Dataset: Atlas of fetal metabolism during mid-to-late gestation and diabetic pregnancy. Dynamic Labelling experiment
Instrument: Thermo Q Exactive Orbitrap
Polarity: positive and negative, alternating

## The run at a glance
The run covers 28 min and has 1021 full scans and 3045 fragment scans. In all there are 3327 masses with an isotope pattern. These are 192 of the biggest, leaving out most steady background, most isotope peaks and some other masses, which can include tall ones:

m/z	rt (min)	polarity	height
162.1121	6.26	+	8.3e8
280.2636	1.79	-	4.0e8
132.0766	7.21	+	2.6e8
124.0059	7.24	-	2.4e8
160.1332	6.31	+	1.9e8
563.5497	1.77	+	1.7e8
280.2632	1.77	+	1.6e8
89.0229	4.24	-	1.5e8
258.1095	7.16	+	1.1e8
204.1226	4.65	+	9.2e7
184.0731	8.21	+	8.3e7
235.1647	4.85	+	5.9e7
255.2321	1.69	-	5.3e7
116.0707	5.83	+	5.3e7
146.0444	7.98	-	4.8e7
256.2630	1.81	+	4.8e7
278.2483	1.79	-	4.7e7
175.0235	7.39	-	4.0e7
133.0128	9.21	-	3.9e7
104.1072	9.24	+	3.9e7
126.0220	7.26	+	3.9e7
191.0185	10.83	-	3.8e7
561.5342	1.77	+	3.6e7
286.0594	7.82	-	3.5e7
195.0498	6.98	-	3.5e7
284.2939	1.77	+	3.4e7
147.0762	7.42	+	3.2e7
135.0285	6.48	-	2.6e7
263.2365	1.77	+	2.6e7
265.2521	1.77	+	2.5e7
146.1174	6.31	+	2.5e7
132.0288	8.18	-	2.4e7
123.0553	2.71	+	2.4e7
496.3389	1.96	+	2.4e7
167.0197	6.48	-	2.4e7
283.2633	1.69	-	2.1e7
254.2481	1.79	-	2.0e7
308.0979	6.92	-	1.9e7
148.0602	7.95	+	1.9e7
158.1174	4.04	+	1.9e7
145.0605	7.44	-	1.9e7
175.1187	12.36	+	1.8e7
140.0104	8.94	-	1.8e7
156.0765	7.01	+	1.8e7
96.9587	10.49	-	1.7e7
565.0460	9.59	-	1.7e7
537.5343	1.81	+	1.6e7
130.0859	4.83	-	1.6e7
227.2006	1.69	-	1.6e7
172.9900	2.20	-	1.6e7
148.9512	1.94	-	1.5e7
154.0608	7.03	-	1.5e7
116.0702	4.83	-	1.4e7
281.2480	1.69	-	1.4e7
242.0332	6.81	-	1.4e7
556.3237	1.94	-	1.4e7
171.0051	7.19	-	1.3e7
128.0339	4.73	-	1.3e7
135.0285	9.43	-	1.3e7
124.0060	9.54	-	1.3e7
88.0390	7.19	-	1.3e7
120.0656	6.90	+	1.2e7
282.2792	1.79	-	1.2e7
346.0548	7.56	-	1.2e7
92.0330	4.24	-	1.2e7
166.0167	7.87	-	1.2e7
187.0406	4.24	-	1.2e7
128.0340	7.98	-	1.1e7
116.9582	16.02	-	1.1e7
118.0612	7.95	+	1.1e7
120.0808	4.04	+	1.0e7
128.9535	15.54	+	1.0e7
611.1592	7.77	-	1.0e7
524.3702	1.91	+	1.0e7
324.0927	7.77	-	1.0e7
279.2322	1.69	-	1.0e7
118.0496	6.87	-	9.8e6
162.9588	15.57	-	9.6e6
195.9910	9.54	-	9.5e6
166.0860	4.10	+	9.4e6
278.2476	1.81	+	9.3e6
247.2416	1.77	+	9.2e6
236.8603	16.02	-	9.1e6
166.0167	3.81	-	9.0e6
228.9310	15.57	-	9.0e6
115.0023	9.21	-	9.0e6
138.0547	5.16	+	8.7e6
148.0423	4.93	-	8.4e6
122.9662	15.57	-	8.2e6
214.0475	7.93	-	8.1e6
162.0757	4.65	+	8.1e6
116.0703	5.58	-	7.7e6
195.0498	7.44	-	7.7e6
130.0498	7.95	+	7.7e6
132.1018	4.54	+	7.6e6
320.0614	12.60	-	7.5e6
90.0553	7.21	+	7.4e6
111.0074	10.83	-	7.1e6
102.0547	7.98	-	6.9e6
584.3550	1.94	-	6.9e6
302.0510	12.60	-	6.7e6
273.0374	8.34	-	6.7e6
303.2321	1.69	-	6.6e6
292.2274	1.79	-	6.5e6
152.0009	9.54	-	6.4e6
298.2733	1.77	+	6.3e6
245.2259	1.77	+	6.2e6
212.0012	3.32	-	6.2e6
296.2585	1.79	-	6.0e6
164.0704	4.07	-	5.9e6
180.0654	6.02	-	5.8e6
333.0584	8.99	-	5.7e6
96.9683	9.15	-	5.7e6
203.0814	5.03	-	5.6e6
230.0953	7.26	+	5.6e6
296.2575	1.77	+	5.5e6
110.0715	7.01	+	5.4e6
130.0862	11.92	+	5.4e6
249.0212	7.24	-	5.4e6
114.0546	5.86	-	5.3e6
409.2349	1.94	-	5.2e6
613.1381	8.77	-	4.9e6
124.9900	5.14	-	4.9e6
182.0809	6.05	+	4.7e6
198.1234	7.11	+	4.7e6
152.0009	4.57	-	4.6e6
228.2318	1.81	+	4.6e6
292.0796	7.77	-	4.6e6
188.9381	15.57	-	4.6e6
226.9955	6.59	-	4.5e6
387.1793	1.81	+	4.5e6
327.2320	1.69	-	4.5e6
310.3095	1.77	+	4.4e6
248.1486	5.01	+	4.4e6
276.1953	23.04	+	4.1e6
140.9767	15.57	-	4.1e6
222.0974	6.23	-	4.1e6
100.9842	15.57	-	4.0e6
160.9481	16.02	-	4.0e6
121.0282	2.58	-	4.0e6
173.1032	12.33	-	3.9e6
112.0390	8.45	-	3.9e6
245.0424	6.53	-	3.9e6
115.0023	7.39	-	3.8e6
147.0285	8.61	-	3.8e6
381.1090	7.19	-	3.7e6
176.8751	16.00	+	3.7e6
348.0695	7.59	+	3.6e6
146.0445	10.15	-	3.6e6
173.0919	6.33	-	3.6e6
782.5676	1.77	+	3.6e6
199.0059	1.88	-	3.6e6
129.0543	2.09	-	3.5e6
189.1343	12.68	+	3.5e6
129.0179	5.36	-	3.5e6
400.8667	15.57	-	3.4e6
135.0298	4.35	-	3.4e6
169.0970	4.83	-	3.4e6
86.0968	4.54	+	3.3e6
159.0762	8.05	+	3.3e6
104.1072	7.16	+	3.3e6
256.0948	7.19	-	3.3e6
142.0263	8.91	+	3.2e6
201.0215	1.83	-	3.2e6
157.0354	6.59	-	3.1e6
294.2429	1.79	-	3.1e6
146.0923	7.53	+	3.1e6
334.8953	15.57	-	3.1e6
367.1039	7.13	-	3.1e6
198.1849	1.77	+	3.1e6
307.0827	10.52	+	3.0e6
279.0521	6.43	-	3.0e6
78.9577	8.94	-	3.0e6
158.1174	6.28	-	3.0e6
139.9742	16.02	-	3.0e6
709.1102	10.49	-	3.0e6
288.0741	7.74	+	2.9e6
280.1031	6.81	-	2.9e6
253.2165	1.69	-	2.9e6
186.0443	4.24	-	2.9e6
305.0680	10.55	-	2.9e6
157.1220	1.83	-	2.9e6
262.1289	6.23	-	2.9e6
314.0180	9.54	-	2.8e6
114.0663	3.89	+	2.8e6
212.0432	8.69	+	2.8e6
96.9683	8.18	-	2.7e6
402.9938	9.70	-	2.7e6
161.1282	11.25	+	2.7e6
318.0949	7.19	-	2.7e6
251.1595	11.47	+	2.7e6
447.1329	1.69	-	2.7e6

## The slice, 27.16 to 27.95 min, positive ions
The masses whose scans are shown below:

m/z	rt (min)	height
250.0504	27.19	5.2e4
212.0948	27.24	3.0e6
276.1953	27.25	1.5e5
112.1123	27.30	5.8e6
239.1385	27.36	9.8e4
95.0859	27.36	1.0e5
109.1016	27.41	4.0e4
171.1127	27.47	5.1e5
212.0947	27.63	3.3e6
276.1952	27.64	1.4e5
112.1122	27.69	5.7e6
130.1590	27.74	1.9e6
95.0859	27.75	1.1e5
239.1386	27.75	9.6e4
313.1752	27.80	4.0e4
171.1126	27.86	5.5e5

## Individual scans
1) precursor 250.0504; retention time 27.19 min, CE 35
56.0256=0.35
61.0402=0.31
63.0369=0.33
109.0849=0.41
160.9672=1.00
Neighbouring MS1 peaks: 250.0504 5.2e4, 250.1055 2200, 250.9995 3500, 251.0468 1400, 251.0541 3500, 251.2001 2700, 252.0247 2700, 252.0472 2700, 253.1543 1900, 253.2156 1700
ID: The ion is C7H17KNO4S+. This ion alone may not settle the call.
Annotated peaks: m/z 160.9672 C3H6KO3S+ loss of C4H11NO

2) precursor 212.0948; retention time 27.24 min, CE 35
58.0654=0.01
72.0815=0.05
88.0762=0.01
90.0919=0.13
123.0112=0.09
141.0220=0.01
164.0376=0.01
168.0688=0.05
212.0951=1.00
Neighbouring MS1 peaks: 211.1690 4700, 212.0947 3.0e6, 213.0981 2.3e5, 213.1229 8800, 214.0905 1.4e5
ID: The ion is C7H18NO4S+. Class: Organic sulfonic acids and derivatives.
Annotated peaks: m/z 212.0951 C7H18NO4S+ precursor; m/z 168.0688 C5H14NO3S+ loss of C2H4O; m/z 164.0376 C5H10NO3S+; m/z 141.0220 C3H9O4S+ loss of C4H9N; m/z 123.0112 C3H7O3S+ loss of C4H11NO; m/z 90.0919 C4H12NO+ loss of C3H6O3S; m/z 88.0762 C4H10NO+ loss of C3H8O3S; m/z 72.0815 C4H10N+ loss of C3H8O4S; m/z 58.0654 C3H8N+ loss of C4H10O4S

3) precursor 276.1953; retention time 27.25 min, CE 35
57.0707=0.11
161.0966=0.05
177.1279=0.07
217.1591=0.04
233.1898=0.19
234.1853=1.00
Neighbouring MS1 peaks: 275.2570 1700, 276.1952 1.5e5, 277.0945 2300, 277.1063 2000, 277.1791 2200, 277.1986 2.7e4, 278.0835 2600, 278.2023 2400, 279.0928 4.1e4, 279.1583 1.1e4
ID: The ion is C17H26NO2+.
Annotated peaks: m/z 234.1853 C15H24NO+ loss of C2H2O; m/z 233.1898 C16H25O+ loss of HNCO; m/z 217.1591 C15H21O+ loss of C2H5NO; m/z 177.1279 C12H17O+ loss of C5H9NO; m/z 161.0966 C11H13O+ loss of C6H13NO; m/z 57.0707 C4H9+

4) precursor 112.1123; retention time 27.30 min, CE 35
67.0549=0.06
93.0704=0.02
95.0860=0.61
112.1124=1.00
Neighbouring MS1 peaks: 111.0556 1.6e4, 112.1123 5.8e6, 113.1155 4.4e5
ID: The ion is C7H14N+.
Annotated peaks: m/z 112.1124 C7H14N+ precursor; m/z 95.0860 C7H11+ loss of NH3; m/z 67.0549 C5H7+ loss of C2H7N

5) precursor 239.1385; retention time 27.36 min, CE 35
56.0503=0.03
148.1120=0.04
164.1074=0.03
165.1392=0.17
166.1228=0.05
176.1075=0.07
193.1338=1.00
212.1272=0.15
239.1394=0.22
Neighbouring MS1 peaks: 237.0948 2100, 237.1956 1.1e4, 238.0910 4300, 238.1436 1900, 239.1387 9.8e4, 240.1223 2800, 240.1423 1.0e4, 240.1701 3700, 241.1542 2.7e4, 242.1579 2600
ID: The ion is C12H19N2O3+. Class: Carboxylic acids and derivatives.
Annotated peaks: m/z 239.1394 C12H19N2O3+ precursor; m/z 212.1272 C11H18NO3+ loss of HCN; m/z 193.1338 C11H17N2O+ loss of CH2O2; m/z 176.1075 C11H14NO+ loss of CH5NO2; m/z 166.1228 C10H16NO+ loss of C2H3NO2; m/z 165.1392 C10H17N2+ loss of C2H2O3
Chance of each structure for C12H18N2O3 [M+H]+: O=C(O)C1C2CNCC(C2)C2CCCC(=O)N21 (0.04); 2-amino-6-(2-formyl-5-methylpyrrol-1-yl)hexanoic acid, Cc1ccc(C=O)n1CCCCC(N)C(=O)O (in silico) (0.04); O=C(O)C1CC2(CN1)CC1(CCCC1)NC2=O (0.03); something else (0.89)

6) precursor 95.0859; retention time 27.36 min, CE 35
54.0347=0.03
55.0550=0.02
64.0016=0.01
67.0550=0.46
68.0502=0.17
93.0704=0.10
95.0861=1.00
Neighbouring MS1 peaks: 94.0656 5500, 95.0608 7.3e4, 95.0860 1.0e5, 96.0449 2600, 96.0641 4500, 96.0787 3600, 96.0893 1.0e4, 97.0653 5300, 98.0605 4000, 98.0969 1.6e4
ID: The ion is C7H11+.
Annotated peaks: m/z 95.0861 C7H11+ precursor; m/z 67.0550 C5H7+ loss of C2H4; m/z 55.0550 C4H7+ loss of C3H4

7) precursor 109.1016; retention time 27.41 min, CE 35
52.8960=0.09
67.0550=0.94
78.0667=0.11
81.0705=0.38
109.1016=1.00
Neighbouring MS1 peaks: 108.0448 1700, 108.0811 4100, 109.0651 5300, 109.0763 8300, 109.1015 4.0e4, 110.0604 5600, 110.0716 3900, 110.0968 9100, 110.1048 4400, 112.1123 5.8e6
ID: The ion is C8H13+.
Annotated peaks: m/z 109.1016 C8H13+ precursor; m/z 81.0705 C6H9+ loss of C2H4; m/z 67.0550 C5H7+ loss of C3H6

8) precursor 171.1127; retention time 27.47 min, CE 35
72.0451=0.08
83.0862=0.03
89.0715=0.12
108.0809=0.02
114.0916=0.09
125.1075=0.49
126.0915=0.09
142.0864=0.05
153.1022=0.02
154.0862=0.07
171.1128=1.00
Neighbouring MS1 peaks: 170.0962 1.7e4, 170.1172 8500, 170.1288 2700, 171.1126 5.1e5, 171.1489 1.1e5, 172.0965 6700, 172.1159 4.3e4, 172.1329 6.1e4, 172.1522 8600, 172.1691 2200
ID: The ion is C8H15N2O2+.
Annotated peaks: m/z 171.1128 C8H15N2O2+ precursor; m/z 154.0862 C8H12NO2+ loss of NH3; m/z 153.1022 C8H13N2O+ loss of H2O; m/z 142.0864 C7H12NO2+ loss of CH3N; m/z 126.0915 C7H12NO+ loss of CH3NO; m/z 125.1075 C7H13N2+ loss of CH2O2; m/z 114.0916 C6H12NO+ loss of C2H3NO; m/z 89.0715 C3H9N2O+ loss of C5H6O; m/z 83.0862 C6H11+ loss of C2H4N2O2; m/z 72.0451 C3H6NO+ loss of C5H9NO

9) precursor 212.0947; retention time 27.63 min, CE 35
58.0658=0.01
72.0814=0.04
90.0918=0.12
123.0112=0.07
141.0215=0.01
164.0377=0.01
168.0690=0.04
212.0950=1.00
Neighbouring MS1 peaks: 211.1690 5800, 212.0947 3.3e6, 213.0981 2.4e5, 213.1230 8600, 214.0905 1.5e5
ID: The ion is C7H18NO4S+.
Annotated peaks: m/z 212.0950 C7H18NO4S+ precursor; m/z 168.0690 C5H14NO3S+ loss of C2H4O; m/z 164.0377 C5H10NO3S+; m/z 141.0215 C3H9O4S+ loss of C4H9N; m/z 123.0112 C3H7O3S+ loss of C4H11NO; m/z 90.0918 C4H12NO+ loss of C3H6O3S; m/z 72.0814 C4H10N+ loss of C3H8O4S; m/z 58.0658 C3H8N+ loss of C4H10O4S

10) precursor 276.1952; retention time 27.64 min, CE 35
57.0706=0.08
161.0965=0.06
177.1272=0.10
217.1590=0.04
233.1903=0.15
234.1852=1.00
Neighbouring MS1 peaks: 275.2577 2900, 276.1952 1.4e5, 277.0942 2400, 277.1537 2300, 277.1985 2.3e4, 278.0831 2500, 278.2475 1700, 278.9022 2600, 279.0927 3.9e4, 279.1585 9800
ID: The ion is C17H26NO2+.
Annotated peaks: m/z 234.1852 C15H24NO+ loss of C2H2O; m/z 233.1903 C16H25O+ loss of HNCO; m/z 177.1272 C12H17O+ loss of C5H9NO; m/z 161.0965 C11H13O+ loss of C6H13NO; m/z 57.0706 C4H9+

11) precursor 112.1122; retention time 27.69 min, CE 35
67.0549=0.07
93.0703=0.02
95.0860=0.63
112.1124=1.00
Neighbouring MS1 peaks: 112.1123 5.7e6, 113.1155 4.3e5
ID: The ion is C7H14N+.
Annotated peaks: m/z 112.1124 C7H14N+ precursor; m/z 95.0860 C7H11+ loss of NH3; m/z 67.0549 C5H7+ loss of C2H7N

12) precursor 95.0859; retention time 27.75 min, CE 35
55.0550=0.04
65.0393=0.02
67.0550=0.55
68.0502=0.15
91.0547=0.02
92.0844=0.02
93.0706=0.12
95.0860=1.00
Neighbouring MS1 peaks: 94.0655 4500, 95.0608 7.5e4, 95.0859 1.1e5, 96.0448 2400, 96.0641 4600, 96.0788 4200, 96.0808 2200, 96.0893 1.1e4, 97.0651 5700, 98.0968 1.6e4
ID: The ion is C7H11+.
Annotated peaks: m/z 95.0860 C7H11+ precursor; m/z 67.0550 C5H7+ loss of C2H4; m/z 55.0550 C4H7+ loss of C3H4

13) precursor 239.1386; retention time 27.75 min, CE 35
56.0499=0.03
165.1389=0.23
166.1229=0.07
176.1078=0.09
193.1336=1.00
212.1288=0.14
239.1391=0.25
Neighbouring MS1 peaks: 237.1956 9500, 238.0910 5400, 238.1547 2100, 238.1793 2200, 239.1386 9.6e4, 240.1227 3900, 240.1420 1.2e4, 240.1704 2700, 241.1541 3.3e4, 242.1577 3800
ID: The ion is C12H19N2O3+. Class: Carboxylic acids and derivatives.
Annotated peaks: m/z 239.1391 C12H19N2O3+ precursor; m/z 212.1288 C11H18NO3+ loss of HCN; m/z 193.1336 C11H17N2O+ loss of CH2O2; m/z 176.1078 C11H14NO+ loss of CH5NO2; m/z 166.1229 C10H16NO+ loss of C2H3NO2; m/z 165.1389 C10H17N2+ loss of C2H2O3
Chance of each structure for C12H18N2O3 [M+H]+: O=C(O)C1C2CNCC(C2)C2CCCC(=O)N21 (0.04); 2-amino-6-(2-formyl-5-methylpyrrol-1-yl)hexanoic acid, Cc1ccc(C=O)n1CCCCC(N)C(=O)O (in silico) (0.04); O=C(O)C1CC2(CN1)CC1(CCCC1)NC2=O (0.03); something else (0.89)

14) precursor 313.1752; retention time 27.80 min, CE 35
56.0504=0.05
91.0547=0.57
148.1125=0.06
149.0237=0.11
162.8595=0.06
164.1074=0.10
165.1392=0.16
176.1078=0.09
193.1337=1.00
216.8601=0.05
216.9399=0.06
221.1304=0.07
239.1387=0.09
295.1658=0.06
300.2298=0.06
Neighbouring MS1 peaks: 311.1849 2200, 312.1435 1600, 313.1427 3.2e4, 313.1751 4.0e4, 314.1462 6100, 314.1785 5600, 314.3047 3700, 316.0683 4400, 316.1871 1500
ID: Best formula C15H24N2O5 as [M+H]+; not identified further.
Annotated peaks: m/z 295.1658 C15H23N2O4+ loss of H2O; m/z 239.1387 C12H19N2O3+ loss of C3H6O2; m/z 193.1337 C11H17N2O+ loss of C4H8O4; m/z 176.1078 C11H14NO+ loss of C4H11NO4; m/z 165.1392 C10H17N2+ loss of C5H8O5; m/z 164.1074 C10H14NO+ loss of C5H11NO4; m/z 149.0237 C8H5O3+; m/z 148.1125 C10H14N+ loss of C5H11NO5; m/z 91.0547 C7H7+; m/z 56.0504 C3H6N+

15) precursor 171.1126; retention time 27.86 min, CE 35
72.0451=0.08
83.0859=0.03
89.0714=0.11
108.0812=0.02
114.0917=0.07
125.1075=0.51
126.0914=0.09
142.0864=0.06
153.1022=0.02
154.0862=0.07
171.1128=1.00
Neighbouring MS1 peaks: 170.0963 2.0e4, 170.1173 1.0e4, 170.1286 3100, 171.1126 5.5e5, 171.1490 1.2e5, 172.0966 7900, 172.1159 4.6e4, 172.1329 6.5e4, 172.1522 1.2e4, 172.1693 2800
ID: The ion is C8H15N2O2+.
Annotated peaks: m/z 171.1128 C8H15N2O2+ precursor; m/z 154.0862 C8H12NO2+ loss of NH3; m/z 153.1022 C8H13N2O+ loss of H2O; m/z 142.0864 C7H12NO2+ loss of CH3N; m/z 126.0914 C7H12NO+ loss of CH3NO; m/z 125.1075 C7H13N2+ loss of CH2O2; m/z 114.0917 C6H12NO+ loss of C2H3NO; m/z 108.0812 C7H10N+ loss of CH5NO2; m/z 89.0714 C3H9N2O+ loss of C5H6O; m/z 83.0859 C6H11+ loss of C2H4N2O2; m/z 72.0451 C3H6NO+ loss of C5H9NO

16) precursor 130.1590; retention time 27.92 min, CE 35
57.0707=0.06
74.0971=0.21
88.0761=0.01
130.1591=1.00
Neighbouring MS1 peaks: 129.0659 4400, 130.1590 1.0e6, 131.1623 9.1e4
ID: The ion is C8H20N+.
Annotated peaks: m/z 130.1591 C8H20N+ precursor; m/z 74.0971 C4H12N+ loss of C4H8; m/z 57.0707 C4H9+ loss of C4H11N

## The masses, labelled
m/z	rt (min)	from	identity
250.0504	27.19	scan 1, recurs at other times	probably C7H17KNO4S+ (perhaps background, or a peak's tail)
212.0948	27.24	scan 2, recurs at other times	C7H18NO4S+ (perhaps background, or a peak's tail)
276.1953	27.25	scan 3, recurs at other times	C17H26NO2+ (perhaps background, or a peak's tail)
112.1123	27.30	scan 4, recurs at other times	C7H14N+ (perhaps background, or a peak's tail)
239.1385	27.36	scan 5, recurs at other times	C12H19N2O3+ (perhaps background, or a peak's tail)
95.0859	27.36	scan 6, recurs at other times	C7H11+ (perhaps background, or a peak's tail)
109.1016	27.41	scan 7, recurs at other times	C8H13+ (perhaps background, or a peak's tail)
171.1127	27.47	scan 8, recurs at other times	C8H15N2O2+ (perhaps background, or a peak's tail)
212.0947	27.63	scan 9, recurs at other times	C7H18NO4S+ (perhaps background, or a peak's tail)
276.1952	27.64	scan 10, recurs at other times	C17H26NO2+ (perhaps background, or a peak's tail)
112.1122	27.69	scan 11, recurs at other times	C7H14N+ (perhaps background, or a peak's tail)
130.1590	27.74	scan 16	C8H20N+
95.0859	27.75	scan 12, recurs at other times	C7H11+ (perhaps background, or a peak's tail)
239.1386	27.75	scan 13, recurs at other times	C12H19N2O3+ (perhaps background, or a peak's tail)
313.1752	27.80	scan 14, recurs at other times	probably C15H24N2O5 [M+H]+ (perhaps background, or a peak's tail)
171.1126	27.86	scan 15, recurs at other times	C8H15N2O2+ (perhaps background, or a peak's tail)